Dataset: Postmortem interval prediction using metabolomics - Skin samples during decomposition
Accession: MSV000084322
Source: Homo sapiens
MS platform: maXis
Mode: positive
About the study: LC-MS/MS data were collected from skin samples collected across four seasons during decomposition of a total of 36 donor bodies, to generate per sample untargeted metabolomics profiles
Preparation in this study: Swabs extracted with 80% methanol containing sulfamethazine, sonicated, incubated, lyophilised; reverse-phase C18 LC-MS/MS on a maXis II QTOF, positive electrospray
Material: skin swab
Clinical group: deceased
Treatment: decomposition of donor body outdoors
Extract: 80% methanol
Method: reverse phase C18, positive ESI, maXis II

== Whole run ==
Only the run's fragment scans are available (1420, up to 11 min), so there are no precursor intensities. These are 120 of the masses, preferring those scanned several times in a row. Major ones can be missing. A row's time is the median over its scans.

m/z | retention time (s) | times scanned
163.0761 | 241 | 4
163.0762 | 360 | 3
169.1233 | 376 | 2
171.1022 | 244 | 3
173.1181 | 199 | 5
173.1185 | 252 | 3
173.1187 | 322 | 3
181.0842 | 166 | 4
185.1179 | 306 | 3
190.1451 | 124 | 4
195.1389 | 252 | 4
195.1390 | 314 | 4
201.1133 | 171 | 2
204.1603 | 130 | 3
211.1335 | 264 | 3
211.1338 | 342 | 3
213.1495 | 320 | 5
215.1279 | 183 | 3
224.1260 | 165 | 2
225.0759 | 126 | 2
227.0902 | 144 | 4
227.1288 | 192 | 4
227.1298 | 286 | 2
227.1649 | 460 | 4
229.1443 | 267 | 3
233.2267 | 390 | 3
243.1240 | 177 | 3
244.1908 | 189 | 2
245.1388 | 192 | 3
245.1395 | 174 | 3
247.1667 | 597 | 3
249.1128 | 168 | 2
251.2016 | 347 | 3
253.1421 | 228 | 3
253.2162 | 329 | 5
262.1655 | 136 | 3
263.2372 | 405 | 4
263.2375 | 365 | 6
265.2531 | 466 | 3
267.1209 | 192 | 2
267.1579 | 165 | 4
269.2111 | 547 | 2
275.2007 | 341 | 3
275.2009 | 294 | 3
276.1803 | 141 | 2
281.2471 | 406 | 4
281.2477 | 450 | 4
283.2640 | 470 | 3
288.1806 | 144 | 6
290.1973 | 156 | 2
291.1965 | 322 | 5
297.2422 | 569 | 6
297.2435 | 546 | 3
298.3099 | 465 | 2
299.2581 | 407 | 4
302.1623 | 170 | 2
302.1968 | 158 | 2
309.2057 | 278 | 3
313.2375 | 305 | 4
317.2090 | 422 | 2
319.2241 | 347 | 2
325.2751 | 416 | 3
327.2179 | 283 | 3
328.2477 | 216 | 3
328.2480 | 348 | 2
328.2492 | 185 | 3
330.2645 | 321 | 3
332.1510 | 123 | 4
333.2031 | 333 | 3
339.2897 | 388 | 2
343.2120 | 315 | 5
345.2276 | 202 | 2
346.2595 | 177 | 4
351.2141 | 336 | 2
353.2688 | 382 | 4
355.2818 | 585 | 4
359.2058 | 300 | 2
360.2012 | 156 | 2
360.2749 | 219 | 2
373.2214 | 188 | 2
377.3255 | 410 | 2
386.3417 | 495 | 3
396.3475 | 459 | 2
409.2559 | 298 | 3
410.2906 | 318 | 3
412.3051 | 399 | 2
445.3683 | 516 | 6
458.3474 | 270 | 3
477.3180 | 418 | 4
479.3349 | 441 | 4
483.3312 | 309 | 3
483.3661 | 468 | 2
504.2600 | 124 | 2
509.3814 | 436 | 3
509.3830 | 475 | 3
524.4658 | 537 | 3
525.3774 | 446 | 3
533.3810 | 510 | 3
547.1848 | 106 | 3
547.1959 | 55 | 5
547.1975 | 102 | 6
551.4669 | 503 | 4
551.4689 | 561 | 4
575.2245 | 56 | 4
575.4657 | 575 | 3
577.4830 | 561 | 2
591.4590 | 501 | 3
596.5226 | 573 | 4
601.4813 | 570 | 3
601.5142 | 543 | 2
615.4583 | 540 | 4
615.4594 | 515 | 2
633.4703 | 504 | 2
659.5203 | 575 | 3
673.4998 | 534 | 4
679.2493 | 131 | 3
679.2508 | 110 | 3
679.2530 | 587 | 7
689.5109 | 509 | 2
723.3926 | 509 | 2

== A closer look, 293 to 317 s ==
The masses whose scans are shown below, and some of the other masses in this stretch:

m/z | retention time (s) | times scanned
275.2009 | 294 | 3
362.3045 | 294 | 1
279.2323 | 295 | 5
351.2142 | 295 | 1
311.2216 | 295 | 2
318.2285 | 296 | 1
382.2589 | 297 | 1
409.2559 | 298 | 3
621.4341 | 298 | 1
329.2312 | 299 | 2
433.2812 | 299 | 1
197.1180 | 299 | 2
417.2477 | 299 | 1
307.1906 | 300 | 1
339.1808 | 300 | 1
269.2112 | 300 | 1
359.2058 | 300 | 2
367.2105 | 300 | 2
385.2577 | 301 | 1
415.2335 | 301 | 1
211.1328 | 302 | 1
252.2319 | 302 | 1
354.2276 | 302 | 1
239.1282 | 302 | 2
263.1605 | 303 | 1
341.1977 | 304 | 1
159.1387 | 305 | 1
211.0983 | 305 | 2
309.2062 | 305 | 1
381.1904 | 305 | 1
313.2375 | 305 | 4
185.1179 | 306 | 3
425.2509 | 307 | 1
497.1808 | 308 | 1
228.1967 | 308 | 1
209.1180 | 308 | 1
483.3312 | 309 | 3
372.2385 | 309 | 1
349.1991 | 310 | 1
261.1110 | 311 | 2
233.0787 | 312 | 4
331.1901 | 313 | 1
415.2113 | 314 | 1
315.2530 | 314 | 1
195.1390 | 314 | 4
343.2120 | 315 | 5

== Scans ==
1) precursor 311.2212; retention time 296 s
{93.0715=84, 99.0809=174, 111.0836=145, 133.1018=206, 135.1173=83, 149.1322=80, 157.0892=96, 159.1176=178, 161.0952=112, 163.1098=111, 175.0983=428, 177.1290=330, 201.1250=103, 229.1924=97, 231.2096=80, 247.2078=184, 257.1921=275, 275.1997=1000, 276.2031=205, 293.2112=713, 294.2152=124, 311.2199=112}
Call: Ion formula C18H31O4+; adduct and structure open. Estimated probability 1.00. Likely class: Fatty Acyls.
Peaks:
311.2199 C18H31O4+ precursor
293.2112 C18H29O3+ (loss of H2O)
275.1997 C18H27O2+ (loss of 2 H2O)
257.1921 C18H25O+ (loss of 3 H2O)
247.2078 C17H27O+ (loss of CH2O2 + H2O)
231.2096 C17H27+ (loss of CH4O4)
177.1290 C12H17O+
175.0983 C8H15O4+
161.0952 C11H13O+
159.1176 C12H15+
149.1322 C11H17+
135.1173 C10H15+
133.1018 C10H13+
99.0809 C6H11O+
93.0715 C7H9+

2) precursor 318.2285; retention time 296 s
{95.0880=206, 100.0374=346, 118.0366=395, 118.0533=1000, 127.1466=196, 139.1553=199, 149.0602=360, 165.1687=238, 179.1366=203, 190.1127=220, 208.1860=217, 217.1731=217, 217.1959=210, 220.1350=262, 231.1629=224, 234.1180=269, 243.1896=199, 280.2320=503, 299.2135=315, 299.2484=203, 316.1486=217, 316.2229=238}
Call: Fragments with one fitting formula: 127.1466 C9H19+. No confident formula. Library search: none.

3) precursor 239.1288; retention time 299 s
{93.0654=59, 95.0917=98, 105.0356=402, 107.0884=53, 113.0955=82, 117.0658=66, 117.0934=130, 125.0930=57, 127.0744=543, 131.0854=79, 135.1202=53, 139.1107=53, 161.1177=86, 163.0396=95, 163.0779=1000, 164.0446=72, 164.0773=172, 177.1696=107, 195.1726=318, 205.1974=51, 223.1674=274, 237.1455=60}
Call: Ion formula probably C13H19O4+. A better scan would help confirm this. Some main peaks are unassigned, so the spectrum may be mixed.

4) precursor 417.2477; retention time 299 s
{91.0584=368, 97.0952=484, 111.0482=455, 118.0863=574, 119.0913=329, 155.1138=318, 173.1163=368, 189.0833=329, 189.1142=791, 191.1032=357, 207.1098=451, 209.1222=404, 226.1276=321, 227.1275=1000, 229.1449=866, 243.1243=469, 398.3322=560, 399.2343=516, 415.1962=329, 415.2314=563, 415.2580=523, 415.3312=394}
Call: Ion formula probably C21H37O8+.

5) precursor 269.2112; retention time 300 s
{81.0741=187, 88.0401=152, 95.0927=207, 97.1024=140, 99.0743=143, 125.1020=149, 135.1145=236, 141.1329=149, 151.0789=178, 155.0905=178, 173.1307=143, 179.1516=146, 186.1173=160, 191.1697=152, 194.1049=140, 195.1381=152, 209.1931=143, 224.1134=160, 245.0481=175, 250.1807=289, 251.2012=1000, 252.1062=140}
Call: Ion formula probably C16H29O3+.

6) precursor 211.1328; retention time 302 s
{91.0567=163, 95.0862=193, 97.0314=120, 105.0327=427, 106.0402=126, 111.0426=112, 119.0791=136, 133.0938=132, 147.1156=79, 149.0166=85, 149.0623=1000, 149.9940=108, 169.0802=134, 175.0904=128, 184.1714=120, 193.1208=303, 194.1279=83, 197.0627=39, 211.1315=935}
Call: Ion formula C12H19O3+; adduct and structure open. A better scan would help confirm this.

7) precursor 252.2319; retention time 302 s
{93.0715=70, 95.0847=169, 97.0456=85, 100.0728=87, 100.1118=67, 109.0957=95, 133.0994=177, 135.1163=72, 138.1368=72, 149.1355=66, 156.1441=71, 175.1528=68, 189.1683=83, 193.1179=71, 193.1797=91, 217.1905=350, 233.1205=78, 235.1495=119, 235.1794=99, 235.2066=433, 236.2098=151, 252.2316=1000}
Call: Ion formula probably C16H30NO+.

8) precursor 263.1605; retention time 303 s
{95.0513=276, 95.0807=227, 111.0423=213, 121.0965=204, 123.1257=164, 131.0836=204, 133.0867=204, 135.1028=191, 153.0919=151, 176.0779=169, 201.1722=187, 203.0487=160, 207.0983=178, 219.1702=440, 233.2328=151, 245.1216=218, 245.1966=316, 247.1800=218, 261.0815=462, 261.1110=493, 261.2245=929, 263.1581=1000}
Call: Precursor loses CO2 to 219.1702, C4H8 to 207.0983. No confident formula. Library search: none.

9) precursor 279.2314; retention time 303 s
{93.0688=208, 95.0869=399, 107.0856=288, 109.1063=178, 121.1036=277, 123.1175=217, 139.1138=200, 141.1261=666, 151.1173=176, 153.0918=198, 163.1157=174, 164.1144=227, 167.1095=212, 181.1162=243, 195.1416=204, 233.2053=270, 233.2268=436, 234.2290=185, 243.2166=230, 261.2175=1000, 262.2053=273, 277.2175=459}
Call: Precursor loses NH3 to 262.2053, CH2O2 to 233.2268. Fragments with one fitting formula: 123.1175 C9H15+, 95.0869 C7H11+. No confident formula. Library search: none.

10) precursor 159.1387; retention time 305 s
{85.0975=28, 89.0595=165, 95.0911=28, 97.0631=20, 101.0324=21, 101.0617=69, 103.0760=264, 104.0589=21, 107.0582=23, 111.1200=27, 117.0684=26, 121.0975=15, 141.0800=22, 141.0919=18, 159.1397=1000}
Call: C9H19O2+; most likely C9H18O2 as [M+H]+. No structure assigned. Estimated probability 0.86.
Peaks:
159.1397 C9H19O2+ precursor
103.0760 C5H11O2+ (loss of C4H8)
97.0631 C6H9O+
Candidates for C9H18O2 [M+H]+, with the chance of each:
Methyl n-octanoate, CCCCCCCC(=O)OC: 20%
7-methyloctanoic acid, CC(C)CCCCCC(=O)O: 5%
3,5,5-trimethyl-hexanoic acid, CC(CC(=O)O)CC(C)(C)C: 5%
Perlargonic acid, CCCCCCCCC(=O)O: 4%
other: 66%

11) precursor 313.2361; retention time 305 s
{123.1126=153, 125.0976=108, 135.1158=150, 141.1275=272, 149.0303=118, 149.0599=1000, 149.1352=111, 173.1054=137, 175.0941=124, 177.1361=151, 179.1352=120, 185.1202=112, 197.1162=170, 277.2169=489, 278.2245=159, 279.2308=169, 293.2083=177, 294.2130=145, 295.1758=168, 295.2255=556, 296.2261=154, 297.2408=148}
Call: Ion formula probably C18H33O4+. Estimated probability 0.85.
Peaks:
295.2255 C18H31O3+ (loss of H2O)
277.2169 C18H29O2+ (loss of 2 H2O)
197.1162 C11H17O3+
149.0599 C9H9O2+
141.1275 C9H17O+
135.1158 C10H15+
125.0976 C8H13O+

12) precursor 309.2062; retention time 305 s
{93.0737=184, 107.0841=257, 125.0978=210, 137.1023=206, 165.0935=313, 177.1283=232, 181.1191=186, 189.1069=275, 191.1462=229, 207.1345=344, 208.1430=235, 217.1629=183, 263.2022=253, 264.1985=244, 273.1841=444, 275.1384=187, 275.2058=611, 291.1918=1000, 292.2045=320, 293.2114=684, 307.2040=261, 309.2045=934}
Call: Ion formula probably C18H29O4+. Some main peaks are unassigned, so the spectrum may be mixed.

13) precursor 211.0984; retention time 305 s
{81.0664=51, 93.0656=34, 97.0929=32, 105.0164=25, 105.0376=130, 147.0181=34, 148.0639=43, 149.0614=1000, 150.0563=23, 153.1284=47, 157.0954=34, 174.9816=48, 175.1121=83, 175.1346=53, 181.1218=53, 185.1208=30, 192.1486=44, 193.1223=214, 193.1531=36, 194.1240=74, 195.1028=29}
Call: C11H15O4+; most likely C11H14O4 as [M+H]+. No structure assigned. A better scan would help confirm this. Estimated probability 0.73.
Peaks:
149.0614 C9H9O2+ (loss of C2H6O2)
Candidates for C11H14O4 [M+H]+, with the chance of each:
2-(2-Hydroxyethoxy)ethyl benzoate, O=C(OCCOCCO)c1ccccc1: 20%
2-(methoxymethoxy)ethyl benzoate, COCOCCOC(=O)c1ccccc1: 4%
other: 76%

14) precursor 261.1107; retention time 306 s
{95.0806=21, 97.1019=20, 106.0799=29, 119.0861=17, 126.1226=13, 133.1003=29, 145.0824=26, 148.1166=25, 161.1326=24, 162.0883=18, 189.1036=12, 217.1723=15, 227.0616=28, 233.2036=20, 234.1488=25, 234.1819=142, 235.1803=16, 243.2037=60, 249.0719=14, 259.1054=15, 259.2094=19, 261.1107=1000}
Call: Ion formula probably C13H18NaO4+. This ion alone may not settle the call.

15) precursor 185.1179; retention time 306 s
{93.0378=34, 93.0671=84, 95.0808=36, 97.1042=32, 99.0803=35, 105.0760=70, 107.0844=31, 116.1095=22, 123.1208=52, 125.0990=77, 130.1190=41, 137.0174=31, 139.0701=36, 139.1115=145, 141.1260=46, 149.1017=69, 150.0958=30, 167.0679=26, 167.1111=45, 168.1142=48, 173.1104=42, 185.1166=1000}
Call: Ion formula probably C10H17O3+.

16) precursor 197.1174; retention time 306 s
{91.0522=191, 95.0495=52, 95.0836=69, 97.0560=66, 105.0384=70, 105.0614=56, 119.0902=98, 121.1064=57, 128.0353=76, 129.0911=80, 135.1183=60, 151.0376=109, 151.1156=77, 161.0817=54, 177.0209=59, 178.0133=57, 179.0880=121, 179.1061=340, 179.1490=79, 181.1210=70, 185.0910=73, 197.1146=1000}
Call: Precursor loses H2O to 179.1061. Fragments with one fitting formula: 135.1183 C10H15+. No confident formula. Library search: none.

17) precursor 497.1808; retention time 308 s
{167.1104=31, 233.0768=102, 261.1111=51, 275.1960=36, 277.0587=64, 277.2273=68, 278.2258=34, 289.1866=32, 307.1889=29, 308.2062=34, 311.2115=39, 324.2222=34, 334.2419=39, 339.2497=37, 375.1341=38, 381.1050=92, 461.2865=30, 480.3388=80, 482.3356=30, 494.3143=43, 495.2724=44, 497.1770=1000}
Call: Ion formula probably C25H30NaO9+. A better scan would help confirm this.

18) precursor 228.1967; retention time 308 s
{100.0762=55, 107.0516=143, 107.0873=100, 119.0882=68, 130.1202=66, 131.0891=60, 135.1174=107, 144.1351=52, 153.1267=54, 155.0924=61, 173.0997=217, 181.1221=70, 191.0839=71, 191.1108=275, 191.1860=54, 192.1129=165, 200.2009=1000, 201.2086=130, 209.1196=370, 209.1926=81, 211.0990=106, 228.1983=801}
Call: Ion formula probably C13H26NO2+.

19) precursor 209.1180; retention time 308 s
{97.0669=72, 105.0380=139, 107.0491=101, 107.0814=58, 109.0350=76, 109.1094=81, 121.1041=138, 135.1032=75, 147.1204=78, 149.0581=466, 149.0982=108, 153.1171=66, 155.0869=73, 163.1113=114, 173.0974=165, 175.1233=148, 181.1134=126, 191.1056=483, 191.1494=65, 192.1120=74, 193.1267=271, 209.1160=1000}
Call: Ion formula probably C12H17O3+.

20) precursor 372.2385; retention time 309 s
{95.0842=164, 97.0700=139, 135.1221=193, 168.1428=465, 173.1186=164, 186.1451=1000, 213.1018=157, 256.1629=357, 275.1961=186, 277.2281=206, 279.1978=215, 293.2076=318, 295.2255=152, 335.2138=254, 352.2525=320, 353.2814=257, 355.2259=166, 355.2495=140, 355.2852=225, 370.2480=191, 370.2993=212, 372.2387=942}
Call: No confident formula. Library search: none.

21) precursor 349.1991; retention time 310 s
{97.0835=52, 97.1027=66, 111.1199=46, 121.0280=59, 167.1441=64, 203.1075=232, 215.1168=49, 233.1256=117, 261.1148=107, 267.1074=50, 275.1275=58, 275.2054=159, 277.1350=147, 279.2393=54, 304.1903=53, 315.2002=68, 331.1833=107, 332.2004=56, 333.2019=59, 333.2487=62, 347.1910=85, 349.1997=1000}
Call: Ion formula probably C20H29O5+.

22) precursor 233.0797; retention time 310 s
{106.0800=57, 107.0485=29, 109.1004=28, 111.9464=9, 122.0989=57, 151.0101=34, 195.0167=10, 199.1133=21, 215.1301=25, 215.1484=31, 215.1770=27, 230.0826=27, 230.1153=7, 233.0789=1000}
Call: Ion formula probably C11H14NaO4+. This ion alone may not settle the call.

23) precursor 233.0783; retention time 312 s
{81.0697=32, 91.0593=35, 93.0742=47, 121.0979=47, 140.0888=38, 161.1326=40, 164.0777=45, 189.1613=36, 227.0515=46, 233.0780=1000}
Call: Ion formula probably C11H14NaO4+. This ion alone may not settle the call.

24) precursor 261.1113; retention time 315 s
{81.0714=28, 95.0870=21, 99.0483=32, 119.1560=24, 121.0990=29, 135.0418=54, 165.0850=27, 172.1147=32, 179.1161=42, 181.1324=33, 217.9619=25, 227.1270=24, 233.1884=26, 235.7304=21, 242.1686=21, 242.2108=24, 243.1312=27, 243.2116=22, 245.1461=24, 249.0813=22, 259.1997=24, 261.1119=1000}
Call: Ion formula C13H18NaO4+; adduct and structure open. This ion alone may not settle the call.

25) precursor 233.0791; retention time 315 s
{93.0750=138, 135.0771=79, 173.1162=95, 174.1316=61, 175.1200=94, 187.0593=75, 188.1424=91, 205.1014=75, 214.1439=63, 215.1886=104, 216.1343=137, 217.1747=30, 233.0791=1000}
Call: Ion formula probably C11H14NaO4+. This ion alone may not settle the call.

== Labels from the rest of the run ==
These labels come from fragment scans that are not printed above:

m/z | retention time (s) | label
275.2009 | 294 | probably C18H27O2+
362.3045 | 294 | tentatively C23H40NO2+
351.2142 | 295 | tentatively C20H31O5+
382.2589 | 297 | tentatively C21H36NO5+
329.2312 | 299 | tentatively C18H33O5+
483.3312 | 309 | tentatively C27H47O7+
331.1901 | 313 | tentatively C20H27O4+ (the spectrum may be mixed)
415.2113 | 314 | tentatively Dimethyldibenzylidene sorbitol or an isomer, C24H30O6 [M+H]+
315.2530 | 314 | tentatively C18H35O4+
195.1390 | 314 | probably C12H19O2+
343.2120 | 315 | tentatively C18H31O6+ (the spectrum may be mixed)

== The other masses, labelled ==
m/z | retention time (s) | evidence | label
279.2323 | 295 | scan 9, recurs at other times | not assigned (perhaps background, or a peak's tail)
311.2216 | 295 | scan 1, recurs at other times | C18H31O4+ (perhaps background, or a peak's tail)
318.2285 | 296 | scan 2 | not assigned
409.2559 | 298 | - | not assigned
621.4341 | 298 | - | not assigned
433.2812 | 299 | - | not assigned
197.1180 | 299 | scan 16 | not assigned
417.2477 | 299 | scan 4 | tentatively C21H37O8+
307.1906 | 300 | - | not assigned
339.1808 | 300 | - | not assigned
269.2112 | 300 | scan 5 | tentatively C16H29O3+
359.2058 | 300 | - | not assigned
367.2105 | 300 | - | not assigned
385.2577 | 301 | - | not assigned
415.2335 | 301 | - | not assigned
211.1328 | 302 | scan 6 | probably C12H19O3+
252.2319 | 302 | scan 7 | tentatively C16H30NO+
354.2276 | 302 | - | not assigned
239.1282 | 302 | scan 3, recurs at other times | tentatively C13H19O4+ (the spectrum may be mixed) (perhaps background, or a peak's tail)
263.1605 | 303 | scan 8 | not assigned
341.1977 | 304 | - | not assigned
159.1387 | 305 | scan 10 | probably C9H18O2 [M+H]+
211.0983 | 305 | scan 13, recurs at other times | probably C11H14O4 [M+H]+ (perhaps background, or a peak's tail)
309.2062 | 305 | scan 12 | tentatively C18H29O4+ (the spectrum may be mixed)
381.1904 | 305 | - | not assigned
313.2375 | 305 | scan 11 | tentatively C18H33O4+
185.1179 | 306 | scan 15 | tentatively C10H17O3+
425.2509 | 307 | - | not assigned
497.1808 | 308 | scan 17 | tentatively C25H30NaO9+
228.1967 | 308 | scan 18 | tentatively C13H26NO2+
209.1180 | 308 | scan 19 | tentatively C12H17O3+
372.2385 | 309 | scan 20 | not assigned
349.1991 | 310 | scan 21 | tentatively C20H29O5+
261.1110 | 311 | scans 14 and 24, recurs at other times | tentatively C13H18NaO4+ (perhaps background, or a peak's tail)
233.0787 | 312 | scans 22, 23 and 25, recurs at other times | tentatively C11H14NaO4+ (perhaps background, or a peak's tail)